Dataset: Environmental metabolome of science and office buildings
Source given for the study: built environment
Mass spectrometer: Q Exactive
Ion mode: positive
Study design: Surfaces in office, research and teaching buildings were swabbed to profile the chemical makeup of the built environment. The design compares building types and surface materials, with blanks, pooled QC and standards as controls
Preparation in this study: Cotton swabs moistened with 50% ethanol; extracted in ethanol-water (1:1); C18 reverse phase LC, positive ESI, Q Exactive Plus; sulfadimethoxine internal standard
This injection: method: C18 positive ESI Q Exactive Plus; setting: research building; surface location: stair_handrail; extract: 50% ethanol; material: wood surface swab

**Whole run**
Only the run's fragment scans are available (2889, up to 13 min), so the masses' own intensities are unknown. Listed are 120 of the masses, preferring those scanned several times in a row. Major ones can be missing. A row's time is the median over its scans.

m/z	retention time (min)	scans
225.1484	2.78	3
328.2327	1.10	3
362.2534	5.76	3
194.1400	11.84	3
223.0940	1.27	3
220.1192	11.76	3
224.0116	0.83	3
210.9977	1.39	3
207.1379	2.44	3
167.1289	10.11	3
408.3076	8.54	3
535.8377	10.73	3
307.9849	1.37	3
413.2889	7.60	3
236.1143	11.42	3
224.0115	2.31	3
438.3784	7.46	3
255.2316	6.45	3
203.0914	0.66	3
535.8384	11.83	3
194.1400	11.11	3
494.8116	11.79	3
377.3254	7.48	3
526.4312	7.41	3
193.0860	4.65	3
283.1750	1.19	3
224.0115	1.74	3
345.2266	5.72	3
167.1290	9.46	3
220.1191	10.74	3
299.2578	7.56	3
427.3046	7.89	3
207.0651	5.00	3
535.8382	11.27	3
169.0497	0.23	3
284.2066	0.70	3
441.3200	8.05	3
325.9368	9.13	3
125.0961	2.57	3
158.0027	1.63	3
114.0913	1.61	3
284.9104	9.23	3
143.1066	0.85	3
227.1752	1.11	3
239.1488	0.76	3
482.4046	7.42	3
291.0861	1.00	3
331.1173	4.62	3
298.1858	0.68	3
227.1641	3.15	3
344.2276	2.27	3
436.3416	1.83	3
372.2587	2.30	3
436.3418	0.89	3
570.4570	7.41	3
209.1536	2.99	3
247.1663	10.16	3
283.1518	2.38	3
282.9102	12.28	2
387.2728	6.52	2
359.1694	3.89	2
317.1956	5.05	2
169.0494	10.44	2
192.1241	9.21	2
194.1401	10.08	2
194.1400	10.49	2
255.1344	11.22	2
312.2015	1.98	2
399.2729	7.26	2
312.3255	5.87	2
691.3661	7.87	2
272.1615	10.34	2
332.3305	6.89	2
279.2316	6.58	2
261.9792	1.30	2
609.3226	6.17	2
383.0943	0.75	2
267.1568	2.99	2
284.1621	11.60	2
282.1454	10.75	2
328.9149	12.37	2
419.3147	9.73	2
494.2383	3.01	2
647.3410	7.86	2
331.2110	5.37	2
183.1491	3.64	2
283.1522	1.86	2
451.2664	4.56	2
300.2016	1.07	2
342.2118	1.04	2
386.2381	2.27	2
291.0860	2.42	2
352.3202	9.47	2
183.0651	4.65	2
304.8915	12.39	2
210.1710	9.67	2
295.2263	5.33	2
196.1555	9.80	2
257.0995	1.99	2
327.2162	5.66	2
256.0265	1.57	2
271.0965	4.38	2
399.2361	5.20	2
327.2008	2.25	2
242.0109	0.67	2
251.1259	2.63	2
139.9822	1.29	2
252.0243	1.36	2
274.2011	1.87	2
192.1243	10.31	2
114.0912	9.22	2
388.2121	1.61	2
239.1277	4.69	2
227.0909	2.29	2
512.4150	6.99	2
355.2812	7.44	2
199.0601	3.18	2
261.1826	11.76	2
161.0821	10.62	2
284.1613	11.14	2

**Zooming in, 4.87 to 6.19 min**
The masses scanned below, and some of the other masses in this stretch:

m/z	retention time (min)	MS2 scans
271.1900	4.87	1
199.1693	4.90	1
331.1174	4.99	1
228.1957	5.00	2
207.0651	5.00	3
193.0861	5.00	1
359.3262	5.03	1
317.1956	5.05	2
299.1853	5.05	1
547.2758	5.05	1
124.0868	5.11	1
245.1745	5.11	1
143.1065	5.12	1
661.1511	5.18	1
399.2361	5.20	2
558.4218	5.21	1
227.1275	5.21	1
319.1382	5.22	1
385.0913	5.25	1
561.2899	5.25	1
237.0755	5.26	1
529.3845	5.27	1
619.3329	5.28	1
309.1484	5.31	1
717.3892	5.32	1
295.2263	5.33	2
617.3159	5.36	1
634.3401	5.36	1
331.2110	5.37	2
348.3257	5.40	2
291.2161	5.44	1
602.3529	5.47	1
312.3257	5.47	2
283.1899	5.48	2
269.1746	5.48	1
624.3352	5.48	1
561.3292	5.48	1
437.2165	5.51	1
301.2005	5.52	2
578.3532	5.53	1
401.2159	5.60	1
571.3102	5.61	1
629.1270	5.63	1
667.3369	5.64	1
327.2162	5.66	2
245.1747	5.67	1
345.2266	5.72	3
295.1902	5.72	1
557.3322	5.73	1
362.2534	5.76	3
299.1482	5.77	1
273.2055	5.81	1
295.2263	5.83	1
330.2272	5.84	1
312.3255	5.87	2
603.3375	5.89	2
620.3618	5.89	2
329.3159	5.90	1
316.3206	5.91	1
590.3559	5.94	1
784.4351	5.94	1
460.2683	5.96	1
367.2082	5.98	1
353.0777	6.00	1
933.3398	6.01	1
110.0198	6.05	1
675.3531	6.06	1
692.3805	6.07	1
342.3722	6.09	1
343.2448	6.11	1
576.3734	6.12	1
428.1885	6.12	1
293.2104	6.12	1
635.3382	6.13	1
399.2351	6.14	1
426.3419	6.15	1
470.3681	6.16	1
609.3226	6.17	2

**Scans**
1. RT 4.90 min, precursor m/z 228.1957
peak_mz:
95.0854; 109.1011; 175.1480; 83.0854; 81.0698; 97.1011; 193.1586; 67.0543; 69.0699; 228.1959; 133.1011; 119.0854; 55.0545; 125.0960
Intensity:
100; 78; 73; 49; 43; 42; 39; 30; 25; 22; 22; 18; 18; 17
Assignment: Composition C13H26NO2+; not identified further. Likely class: Fatty Acyls.
Peak assignments:
  228.1959: C13H26NO2+ (precursor)
  193.1586: C13H21O+
  175.1480: C13H19+
  133.1011: C10H13+
  125.0960: C8H13O+
  119.0854: C9H11+
  109.1011: C8H13+
  97.1011: C7H13+
  95.0854: C7H11+
  83.0854: C6H11+
  81.0698: C6H9+
  69.0699: C5H9+
  67.0543: C5H7+
  55.0545: C4H7+

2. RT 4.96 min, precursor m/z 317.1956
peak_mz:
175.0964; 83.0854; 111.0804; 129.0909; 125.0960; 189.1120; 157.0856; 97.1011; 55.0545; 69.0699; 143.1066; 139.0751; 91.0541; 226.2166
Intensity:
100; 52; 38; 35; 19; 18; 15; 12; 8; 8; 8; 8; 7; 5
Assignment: Likely formula C16H28O6 ([M+H]+, ion C16H29O6+).
Structure candidates for C16H28O6 [M+H]+, most likely first:
  O=C(O)CCCCCCCOC(=O)CCCCCCC(=O)O (in silico) (14%)
  CCC(CCCC(=O)O)COC(=O)CCCCCCC(=O)O (in silico) (4%)
  something else (82%)
Peak assignments:
  189.1120: C9H17O4+
  175.0964: C8H15O4+
  157.0856: C8H13O3+
  143.1066: C8H15O2+
  139.0751: C8H11O2+
  129.0909: C7H13O2+
  125.0960: C8H13O+
  111.0804: C7H11O+
  97.1011: C7H13+
  91.0541: C7H7+
  83.0854: C6H11+
  69.0699: C5H9+
  55.0545: C4H7+

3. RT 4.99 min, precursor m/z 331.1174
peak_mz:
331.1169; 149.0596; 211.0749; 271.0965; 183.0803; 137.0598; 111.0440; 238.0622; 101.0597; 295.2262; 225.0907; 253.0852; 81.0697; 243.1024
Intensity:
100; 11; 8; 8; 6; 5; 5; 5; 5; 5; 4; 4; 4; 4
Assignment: Likely formula C18H18O6 ([M+H]+, ion C18H19O6+).
Structure candidates for C18H18O6 [M+H]+, most likely first:
  COc1cc(C(C=O)=Cc2cc(OC)c(O)c(OC)c2)ccc1O (in silico) (8%)
  Dehydrodiveratraldehyde, COc1cc(C=O)cc(-c2cc(C=O)cc(OC)c2OC)c1OC (3%)
  something else (89%)
Peak assignments:
  331.1169: C18H19O6+ (precursor)
  271.0965: C16H15O4+
  253.0852: C16H13O3+
  243.1024: C15H15O3+
  238.0622: C15H10O3+•
  225.0907: C15H13O2+
  211.0749: C14H11O2+
  183.0803: C13H11O+
  149.0596: C9H9O2+
  137.0598: C8H9O2+
  111.0440: C6H7O2+
  101.0597: C5H9O2+
  81.0697: C6H9+

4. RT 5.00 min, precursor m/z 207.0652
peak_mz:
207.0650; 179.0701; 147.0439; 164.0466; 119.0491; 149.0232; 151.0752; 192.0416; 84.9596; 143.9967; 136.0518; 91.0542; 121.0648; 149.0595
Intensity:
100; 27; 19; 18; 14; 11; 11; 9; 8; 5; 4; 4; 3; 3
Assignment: Likely formula C11H10O4 ([M+H]+, ion C11H11O4+).
Peak assignments:
  207.0650: C11H11O4+ (precursor)
  192.0416: C10H8O4+•
  179.0701: C10H11O3+
  164.0466: C9H8O3+•
  151.0752: C9H11O2+
  149.0595: C9H9O2+
  149.0232: C8H5O3+
  147.0439: C9H7O2+
  136.0518: C8H8O2+•
  121.0648: C8H9O+
  119.0491: C8H7O+
  91.0542: C7H7+

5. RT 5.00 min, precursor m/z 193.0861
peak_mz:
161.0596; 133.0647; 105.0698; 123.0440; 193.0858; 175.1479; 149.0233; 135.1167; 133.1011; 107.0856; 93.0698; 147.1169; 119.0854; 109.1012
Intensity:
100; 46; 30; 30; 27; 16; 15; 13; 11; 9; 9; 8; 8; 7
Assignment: Composition C11H13O3+; not identified further.
Peak assignments:
  193.0858: C11H13O3+ (precursor)
  161.0596: C10H9O2+
  149.0233: C8H5O3+
  133.0647: C9H9O+
  123.0440: C7H7O2+
  119.0854: C9H11+
  109.1012: C8H13+
  107.0856: C8H11+
  105.0698: C8H9+
  93.0698: C7H9+

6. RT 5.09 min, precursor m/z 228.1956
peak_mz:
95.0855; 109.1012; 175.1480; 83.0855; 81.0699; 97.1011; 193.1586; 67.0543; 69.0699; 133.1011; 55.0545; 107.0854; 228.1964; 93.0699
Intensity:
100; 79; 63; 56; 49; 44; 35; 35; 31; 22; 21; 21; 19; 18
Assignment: Composition C13H26NO2+; not identified further. Likely class: Fatty Acyls.
Peak assignments:
  228.1964: C13H26NO2+ (precursor)
  193.1586: C13H21O+
  175.1480: C13H19+
  133.1011: C10H13+
  109.1012: C8H13+
  107.0854: C8H11+
  97.1011: C7H13+
  95.0855: C7H11+
  93.0699: C7H9+
  83.0855: C6H11+
  81.0699: C6H9+
  69.0699: C5H9+
  67.0543: C5H7+
  55.0545: C4H7+

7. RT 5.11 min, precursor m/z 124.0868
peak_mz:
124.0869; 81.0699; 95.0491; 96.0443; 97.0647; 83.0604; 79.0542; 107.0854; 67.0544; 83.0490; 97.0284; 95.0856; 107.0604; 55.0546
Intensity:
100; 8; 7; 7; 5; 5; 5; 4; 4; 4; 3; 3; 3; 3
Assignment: Composition C6H10N3+; not identified further.

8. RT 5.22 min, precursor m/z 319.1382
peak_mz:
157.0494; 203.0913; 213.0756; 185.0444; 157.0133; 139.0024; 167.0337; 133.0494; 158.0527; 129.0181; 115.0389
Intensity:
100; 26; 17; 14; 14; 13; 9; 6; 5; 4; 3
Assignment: Acetyltriethyl citrate, C14H22O8, [M+H]+, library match (level 2). SMILES O(C(C)=O)C(CC(=O)OCC)(CC(=O)OCC)C(=O)OCC.
Peak assignments:
  213.0756: C10H13O5+
  203.0913: C9H15O5+
  185.0444: C8H9O5+
  167.0337: C8H7O4+
  157.0494: C7H9O4+
  157.0133: C6H5O5+
  129.0181: C5H5O4+
  115.0389: C5H7O3+

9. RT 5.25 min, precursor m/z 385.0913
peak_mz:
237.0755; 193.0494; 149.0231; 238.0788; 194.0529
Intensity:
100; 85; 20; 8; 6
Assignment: Composition C20H17O8+; not identified further.
Peak assignments:
  237.0755: C12H13O5+
  193.0494: C10H9O4+
  149.0231: C8H5O3+

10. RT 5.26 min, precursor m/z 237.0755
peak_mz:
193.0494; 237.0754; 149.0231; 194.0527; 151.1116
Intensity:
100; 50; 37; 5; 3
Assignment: Composition C12H13O5+; not identified further.
Peak assignments:
  237.0754: C12H13O5+ (precursor)
  193.0494: C10H9O4+
  149.0231: C8H5O3+

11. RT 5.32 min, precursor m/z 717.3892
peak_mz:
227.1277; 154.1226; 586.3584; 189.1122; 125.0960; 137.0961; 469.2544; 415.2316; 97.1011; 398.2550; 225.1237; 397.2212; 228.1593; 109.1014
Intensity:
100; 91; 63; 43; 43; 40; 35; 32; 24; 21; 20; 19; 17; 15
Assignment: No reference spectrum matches. Formula: undetermined. Low-mass fragments fit 154.1226 C9H16NO+, 137.0961 C9H13O+, 125.0960 C8H13O+, 109.1014 C8H13+, 97.1011 C7H13+.

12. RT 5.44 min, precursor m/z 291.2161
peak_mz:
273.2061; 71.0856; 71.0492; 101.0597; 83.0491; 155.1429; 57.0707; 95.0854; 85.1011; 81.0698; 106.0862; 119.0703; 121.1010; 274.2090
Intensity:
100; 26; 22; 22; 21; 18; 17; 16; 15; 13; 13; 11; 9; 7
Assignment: Likely formula C15H30O5 ([M+H]+, ion C15H31O5+). Likely class: Fatty Acyls.
Structure candidates for C15H30O5 [M+H]+, most likely first:
  [3-hydroxy-2,2-bis(hydroxymethyl)propyl] decanoate, CCCCCCCCCC(=O)OCC(CO)(CO)CO (20%)
  something else (80%)
Peak assignments:
  273.2061: C15H29O4+
  155.1429: C10H19O+
  121.1010: C9H13+
  119.0703: C5H11O3+
  101.0597: C5H9O2+
  95.0854: C7H11+
  85.1011: C6H13+
  83.0491: C5H7O+
  81.0698: C6H9+
  71.0856: C5H11+
  71.0492: C4H7O+
  57.0707: C4H9+

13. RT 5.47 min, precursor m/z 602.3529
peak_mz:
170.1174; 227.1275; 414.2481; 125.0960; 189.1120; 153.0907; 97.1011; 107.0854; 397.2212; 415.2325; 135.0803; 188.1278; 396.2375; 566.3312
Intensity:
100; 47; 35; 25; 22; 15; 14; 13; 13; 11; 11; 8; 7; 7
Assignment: Tentative composition C30H52NO11+.
Peak assignments:
  566.3312: C30H48NO9+
  415.2325: C21H35O8+
  414.2481: C21H36NO7+
  397.2212: C21H33O7+
  396.2375: C21H34NO6+
  227.1275: C12H19O4+
  189.1120: C9H17O4+
  188.1278: C9H18NO3+
  170.1174: C9H16NO2+
  153.0907: C9H13O2+
  135.0803: C9H11O+
  125.0960: C8H13O+
  107.0854: C8H11+
  97.1011: C7H13+

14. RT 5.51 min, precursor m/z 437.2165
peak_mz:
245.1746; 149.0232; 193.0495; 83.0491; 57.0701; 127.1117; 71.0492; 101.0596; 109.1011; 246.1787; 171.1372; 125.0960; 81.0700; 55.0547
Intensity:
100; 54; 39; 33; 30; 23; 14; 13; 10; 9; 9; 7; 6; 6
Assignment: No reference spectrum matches. Tentative formulas, best first: C23H33O8+, score 0.85. Top candidate: [M+H]+ of C23H32O8. Under C23H33O8+: assigned ions: 245.1746 C13H25O4+, 193.0495 C10H9O4+, 171.1372 C10H19O2+, 149.0232 C8H5O3+, 127.1117 C8H15O+, 125.0960 C8H13O+, 109.1011 C8H13+, 101.0596 C5H9O2+, 83.0491 C5H7O+, 81.0700 C6H9+, 71.0492 C4H7O+, 57.0701 C4H9+, 55.0547 C4H7+.

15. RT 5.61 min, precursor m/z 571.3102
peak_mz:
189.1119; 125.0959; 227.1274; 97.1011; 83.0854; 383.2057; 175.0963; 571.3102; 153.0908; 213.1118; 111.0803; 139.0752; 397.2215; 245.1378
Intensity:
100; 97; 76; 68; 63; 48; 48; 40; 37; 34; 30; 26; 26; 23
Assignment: Tentative composition C29H47O11+.
Peak assignments:
  571.3102: C29H47O11+ (precursor)
  397.2215: C21H33O7+
  383.2057: C20H31O7+
  245.1378: C12H21O5+
  227.1274: C12H19O4+
  213.1118: C11H17O4+
  189.1119: C9H17O4+
  175.0963: C8H15O4+
  153.0908: C9H13O2+
  139.0752: C8H11O2+
  125.0959: C8H13O+
  111.0803: C7H11O+
  97.1011: C7H13+
  83.0854: C6H11+

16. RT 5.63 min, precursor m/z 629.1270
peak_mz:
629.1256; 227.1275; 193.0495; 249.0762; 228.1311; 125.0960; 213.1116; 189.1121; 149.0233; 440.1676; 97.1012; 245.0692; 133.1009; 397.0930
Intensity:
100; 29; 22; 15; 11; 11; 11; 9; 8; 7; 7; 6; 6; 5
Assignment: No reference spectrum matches. Formula: undetermined. Low-mass fragments fit 133.1009 C10H13+, 125.0960 C8H13O+, 97.1012 C7H13+.

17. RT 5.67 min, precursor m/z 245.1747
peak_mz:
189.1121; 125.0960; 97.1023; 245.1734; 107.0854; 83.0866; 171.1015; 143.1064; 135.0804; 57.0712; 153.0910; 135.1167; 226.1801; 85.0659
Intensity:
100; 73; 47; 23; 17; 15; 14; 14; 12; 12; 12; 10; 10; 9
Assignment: Composition C13H25O4+; not identified further. Another ion of the same compound would help confirm this.
Peak assignments:
  245.1734: C13H25O4+ (precursor)
  189.1121: C9H17O4+
  171.1015: C9H15O3+
  143.1064: C8H15O2+
  135.1167: C10H15+
  125.0960: C8H13O+
  107.0854: C8H11+

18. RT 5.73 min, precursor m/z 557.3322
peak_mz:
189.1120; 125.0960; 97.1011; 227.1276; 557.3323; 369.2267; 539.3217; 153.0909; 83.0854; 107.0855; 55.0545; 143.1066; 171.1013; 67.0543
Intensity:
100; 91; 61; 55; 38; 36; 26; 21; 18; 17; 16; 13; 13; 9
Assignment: Composition C29H49O10+; not identified further.
Peak assignments:
  557.3323: C29H49O10+ (precursor)
  539.3217: C29H47O9+
  369.2267: C20H33O6+
  227.1276: C12H19O4+
  189.1120: C9H17O4+
  171.1013: C9H15O3+
  153.0909: C9H13O2+
  143.1066: C8H15O2+
  125.0960: C8H13O+
  107.0855: C8H11+
  97.1011: C7H13+
  83.0854: C6H11+
  67.0543: C5H7+
  55.0545: C4H7+

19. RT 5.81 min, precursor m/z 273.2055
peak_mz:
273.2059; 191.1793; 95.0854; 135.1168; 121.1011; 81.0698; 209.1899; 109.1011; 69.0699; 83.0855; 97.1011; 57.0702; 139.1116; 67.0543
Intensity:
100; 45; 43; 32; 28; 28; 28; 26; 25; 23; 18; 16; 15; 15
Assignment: Likely formula C15H28O4 ([M+H]+, ion C15H29O4+).
Structure candidates for C15H28O4 [M+H]+, most likely first:
  Pentadecanedioic acid, O=C(O)CCCCCCCCCCCCCC(=O)O (46%)
  something else (54%)
Peak assignments:
  273.2059: C15H29O4+ (precursor)
  209.1899: C14H25O+
  191.1793: C14H23+
  139.1116: C9H15O+
  135.1168: C10H15+
  121.1011: C9H13+
  109.1011: C8H13+
  97.1011: C7H13+
  95.0854: C7H11+
  83.0855: C6H11+
  81.0698: C6H9+
  69.0699: C5H9+
  67.0543: C5H7+
  57.0702: C4H9+

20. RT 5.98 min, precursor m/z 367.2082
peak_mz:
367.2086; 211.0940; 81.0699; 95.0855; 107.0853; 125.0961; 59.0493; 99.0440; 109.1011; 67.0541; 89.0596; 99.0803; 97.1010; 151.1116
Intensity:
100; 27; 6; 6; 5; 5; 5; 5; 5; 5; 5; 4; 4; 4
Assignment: Tentative composition C18H32NaO6+. A better scan would help confirm this.
Peak assignments:
  367.2086: C18H32NaO6+ (precursor)
  211.0940: C9H16NaO4+
  151.1116: C10H15O+
  125.0961: C8H13O+
  109.1011: C8H13+
  107.0853: C8H11+
  99.0803: C6H11O+
  99.0440: C5H7O2+
  97.1010: C7H13+
  95.0855: C7H11+
  89.0596: C4H9O2+
  81.0699: C6H9+
  67.0541: C5H7+
  59.0493: C3H7O+

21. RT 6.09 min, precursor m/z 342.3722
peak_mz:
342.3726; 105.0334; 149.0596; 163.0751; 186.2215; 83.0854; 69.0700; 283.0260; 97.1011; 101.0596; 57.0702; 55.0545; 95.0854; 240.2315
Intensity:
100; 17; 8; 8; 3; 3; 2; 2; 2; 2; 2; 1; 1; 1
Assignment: Tentative composition C22H48NO+. A better scan would help confirm this.

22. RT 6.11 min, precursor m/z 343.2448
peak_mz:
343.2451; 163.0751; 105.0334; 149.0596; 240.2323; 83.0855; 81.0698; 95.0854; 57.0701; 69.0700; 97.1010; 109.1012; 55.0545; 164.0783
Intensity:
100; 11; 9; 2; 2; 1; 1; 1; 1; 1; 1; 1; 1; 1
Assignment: Composition C17H36NaO5+; not identified further. Another ion of the same compound would help confirm this.

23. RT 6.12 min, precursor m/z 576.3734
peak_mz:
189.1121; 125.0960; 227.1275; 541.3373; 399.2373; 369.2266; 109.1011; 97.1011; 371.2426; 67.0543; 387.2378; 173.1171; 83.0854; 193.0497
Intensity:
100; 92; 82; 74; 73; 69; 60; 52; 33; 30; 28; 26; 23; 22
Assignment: Tentative composition C29H54NO10+.
Peak assignments:
  541.3373: C29H49O9+
  399.2373: C21H35O7+
  387.2378: C20H35O7+
  371.2426: C20H35O6+
  369.2266: C20H33O6+
  227.1275: C12H19O4+
  193.0497: C10H9O4+
  189.1121: C9H17O4+
  173.1171: C9H17O3+
  125.0960: C8H13O+
  109.1011: C8H13+
  97.1011: C7H13+
  83.0854: C6H11+
  67.0543: C5H7+

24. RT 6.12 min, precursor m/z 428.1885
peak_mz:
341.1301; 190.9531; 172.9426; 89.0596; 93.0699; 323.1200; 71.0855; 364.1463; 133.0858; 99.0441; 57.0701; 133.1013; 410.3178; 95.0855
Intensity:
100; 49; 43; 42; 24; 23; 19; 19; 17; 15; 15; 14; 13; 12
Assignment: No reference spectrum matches. Formula: undetermined. Low-mass fragments fit 133.1013 C10H13+, 133.0858 C6H13O3+, 99.0441 C5H7O2+, 95.0855 C7H11+, 93.0699 C7H9+, 89.0596 C4H9O2+, 71.0855 C5H11+, 57.0701 C4H9+. Often a marker: 133.0858 (polyethylene glycol unit), 89.0596 (polyethylene glycol unit); isomers are possible.

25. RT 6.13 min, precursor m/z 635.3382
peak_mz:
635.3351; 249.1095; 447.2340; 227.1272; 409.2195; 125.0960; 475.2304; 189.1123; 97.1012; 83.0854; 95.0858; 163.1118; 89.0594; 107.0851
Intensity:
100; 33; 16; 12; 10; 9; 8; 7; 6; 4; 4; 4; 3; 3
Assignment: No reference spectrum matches. Formula: undetermined. Low-mass fragments fit 163.1118 C11H15O+, 125.0960 C8H13O+, 107.0851 C8H11+, 97.1012 C7H13+, 95.0858 C7H11+, 89.0594 C4H9O2+, 83.0854 C6H11+.

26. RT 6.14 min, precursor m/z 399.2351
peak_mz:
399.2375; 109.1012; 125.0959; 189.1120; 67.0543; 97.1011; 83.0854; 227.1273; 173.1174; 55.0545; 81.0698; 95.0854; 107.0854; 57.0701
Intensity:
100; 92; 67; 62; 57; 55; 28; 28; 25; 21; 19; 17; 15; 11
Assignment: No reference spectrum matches. Formula: undetermined. Low-mass fragments fit 173.1174 C9H17O3+, 125.0959 C8H13O+, 109.1012 C8H13+, 107.0854 C8H11+, 97.1011 C7H13+, 95.0854 C7H11+, 83.0854 C6H11+, 81.0698 C6H9+, 67.0543 C5H7+, 57.0701 C4H9+, 55.0545 C4H7+.

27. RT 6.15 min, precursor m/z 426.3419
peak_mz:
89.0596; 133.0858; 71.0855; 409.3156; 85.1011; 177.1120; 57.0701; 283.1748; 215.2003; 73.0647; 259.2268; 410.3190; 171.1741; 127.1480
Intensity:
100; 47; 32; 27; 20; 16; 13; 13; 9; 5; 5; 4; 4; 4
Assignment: [M+NH4]+ of C21H44O7; best candidate, uncertain: CCCCCCCCCOCCOCCOCCOCCOCCOCCO. Likely class: Organooxygen compounds.
Structure candidates for C21H44O7 [M+NH4]+, most likely first:
  CCCCCCCCCOCCOCCOCCOCCOCCOCCO (64%)
  something else (36%)
Peak assignments:
  409.3156: C21H45O7+
  283.1748: C12H27O7+
  215.2003: C13H27O2+
  177.1120: C8H17O4+
  133.0858: C6H13O3+
  89.0596: C4H9O2+
  85.1011: C6H13+
  73.0647: C4H9O+
  71.0855: C5H11+
  57.0701: C4H9+

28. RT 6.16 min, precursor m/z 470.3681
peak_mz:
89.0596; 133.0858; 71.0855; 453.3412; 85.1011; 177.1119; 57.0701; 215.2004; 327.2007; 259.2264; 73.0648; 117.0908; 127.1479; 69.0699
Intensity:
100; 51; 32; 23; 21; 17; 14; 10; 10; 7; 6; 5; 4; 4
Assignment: Tentatively CCCCCCCCCOCCOCCOCCOCCOCCOCCOCCO or a related isomer (C23H48O8, [M+NH4]+). Likely class: Organooxygen compounds.
Structure candidates for C23H48O8 [M+NH4]+, most likely first:
  CCCCCCCCCOCCOCCOCCOCCOCCOCCOCCO (41%)
  CCC(C)CCCCCOCCOCCOCCOCCOCCOCCOCCO (in silico) (3%)
  CC(C)CCCCCCOCCOCCOCCOCCOCCOCCOCCO (in silico) (3%)
  something else (53%)
Peak assignments:
  453.3412: C23H49O8+
  327.2007: C14H31O8+
  215.2004: C13H27O2+
  177.1119: C8H17O4+
  133.0858: C6H13O3+
  117.0908: C6H13O2+
  89.0596: C4H9O2+
  85.1011: C6H13+
  73.0648: C4H9O+
  71.0855: C5H11+
  57.0701: C4H9+

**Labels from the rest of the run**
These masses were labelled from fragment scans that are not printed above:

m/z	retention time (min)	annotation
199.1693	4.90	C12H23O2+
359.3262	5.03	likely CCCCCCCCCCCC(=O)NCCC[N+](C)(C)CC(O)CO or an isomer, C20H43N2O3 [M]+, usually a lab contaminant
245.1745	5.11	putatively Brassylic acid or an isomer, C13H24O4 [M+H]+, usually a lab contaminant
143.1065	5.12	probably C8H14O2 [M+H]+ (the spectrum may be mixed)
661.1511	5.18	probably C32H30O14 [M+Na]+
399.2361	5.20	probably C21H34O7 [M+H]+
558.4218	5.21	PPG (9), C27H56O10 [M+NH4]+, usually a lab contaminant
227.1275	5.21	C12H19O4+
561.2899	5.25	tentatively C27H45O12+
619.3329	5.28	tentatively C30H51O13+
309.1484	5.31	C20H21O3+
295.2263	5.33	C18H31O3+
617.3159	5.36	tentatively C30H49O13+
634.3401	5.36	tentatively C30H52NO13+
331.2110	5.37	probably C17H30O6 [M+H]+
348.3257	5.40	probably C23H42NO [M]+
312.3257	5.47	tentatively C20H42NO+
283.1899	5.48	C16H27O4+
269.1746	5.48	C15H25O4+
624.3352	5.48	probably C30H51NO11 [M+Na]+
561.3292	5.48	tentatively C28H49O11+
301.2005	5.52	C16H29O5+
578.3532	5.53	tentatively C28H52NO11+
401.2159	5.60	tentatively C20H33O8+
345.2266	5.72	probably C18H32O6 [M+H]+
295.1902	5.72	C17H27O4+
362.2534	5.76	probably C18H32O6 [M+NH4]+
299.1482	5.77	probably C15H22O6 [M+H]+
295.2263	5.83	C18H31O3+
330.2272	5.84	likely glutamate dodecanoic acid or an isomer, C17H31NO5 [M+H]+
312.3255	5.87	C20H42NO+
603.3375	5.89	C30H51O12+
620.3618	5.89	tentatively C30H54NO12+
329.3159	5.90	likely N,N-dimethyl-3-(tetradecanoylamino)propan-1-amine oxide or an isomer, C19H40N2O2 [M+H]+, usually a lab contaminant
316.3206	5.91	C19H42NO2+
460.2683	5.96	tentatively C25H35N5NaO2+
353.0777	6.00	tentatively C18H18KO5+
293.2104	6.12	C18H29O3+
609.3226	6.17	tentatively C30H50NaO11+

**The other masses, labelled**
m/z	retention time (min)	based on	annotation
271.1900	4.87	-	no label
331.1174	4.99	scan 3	probably C18H18O6 [M+H]+
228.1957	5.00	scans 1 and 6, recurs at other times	C13H26NO2+ (perhaps background, or a peak's tail)
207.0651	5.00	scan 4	probably C11H10O4 [M+H]+
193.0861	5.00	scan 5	C11H13O3+
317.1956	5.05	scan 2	probably C16H28O6 [M+H]+
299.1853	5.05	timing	probably [M+H-H2O]+ of the molecule that gives 317.1956 (C16H28O6)
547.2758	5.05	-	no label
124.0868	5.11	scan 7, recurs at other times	probably C6H10N3+ (perhaps background, or a peak's tail)
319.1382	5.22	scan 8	putatively Acetyltriethyl citrate, C14H22O8 [M+H]+, usually a lab contaminant
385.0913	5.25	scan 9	C20H17O8+
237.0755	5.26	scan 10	C12H13O5+
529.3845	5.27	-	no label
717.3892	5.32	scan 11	no label
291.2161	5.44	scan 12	probably C15H30O5 [M+H]+
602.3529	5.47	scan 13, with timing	probably [M+H]+ of the molecule that gives 624.3352 (C30H51NO11)
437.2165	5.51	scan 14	no label
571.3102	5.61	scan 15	tentatively C29H47O11+
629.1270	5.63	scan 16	no label
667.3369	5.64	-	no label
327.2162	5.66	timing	probably [M+H-H2O]+ of the molecule that gives 345.2266 (C18H32O6)
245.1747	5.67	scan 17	probably C13H25O4+
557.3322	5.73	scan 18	C29H49O10+
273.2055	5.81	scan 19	probably C15H28O4 [M+H]+
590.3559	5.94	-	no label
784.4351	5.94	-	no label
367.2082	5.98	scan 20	tentatively C18H32NaO6+
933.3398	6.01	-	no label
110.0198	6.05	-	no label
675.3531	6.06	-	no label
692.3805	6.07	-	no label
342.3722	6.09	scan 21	tentatively C22H48NO+
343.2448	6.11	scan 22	probably C17H36NaO5+
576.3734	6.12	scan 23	tentatively C29H54NO10+
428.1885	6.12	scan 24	no label
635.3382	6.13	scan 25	no label
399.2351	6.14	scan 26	no label
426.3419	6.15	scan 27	tentatively CCCCCCCCCOCCOCCOCCOCCOCCOCCO, C21H44O7 [M+NH4]+, usually a lab contaminant
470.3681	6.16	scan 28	tentatively CCCCCCCCCOCCOCCOCCOCCOCCOCCOCCO or an isomer, C23H48O8 [M+NH4]+, usually a lab contaminant

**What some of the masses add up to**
- At 5.05 min, 2 masses probably come from one molecule, C16H28O6: 317.1956 [M+H]+ and 299.1853 [M+H-H2O]+.
- At 5.48 min, 2 masses probably come from one molecule, C30H51NO11: 624.3352 [M+Na]+ and 602.3529 [M+H]+.
- At 5.72 min, 2 masses probably come from one molecule, C18H32O6: 345.2266 [M+H]+ and 327.2162 [M+H-H2O]+.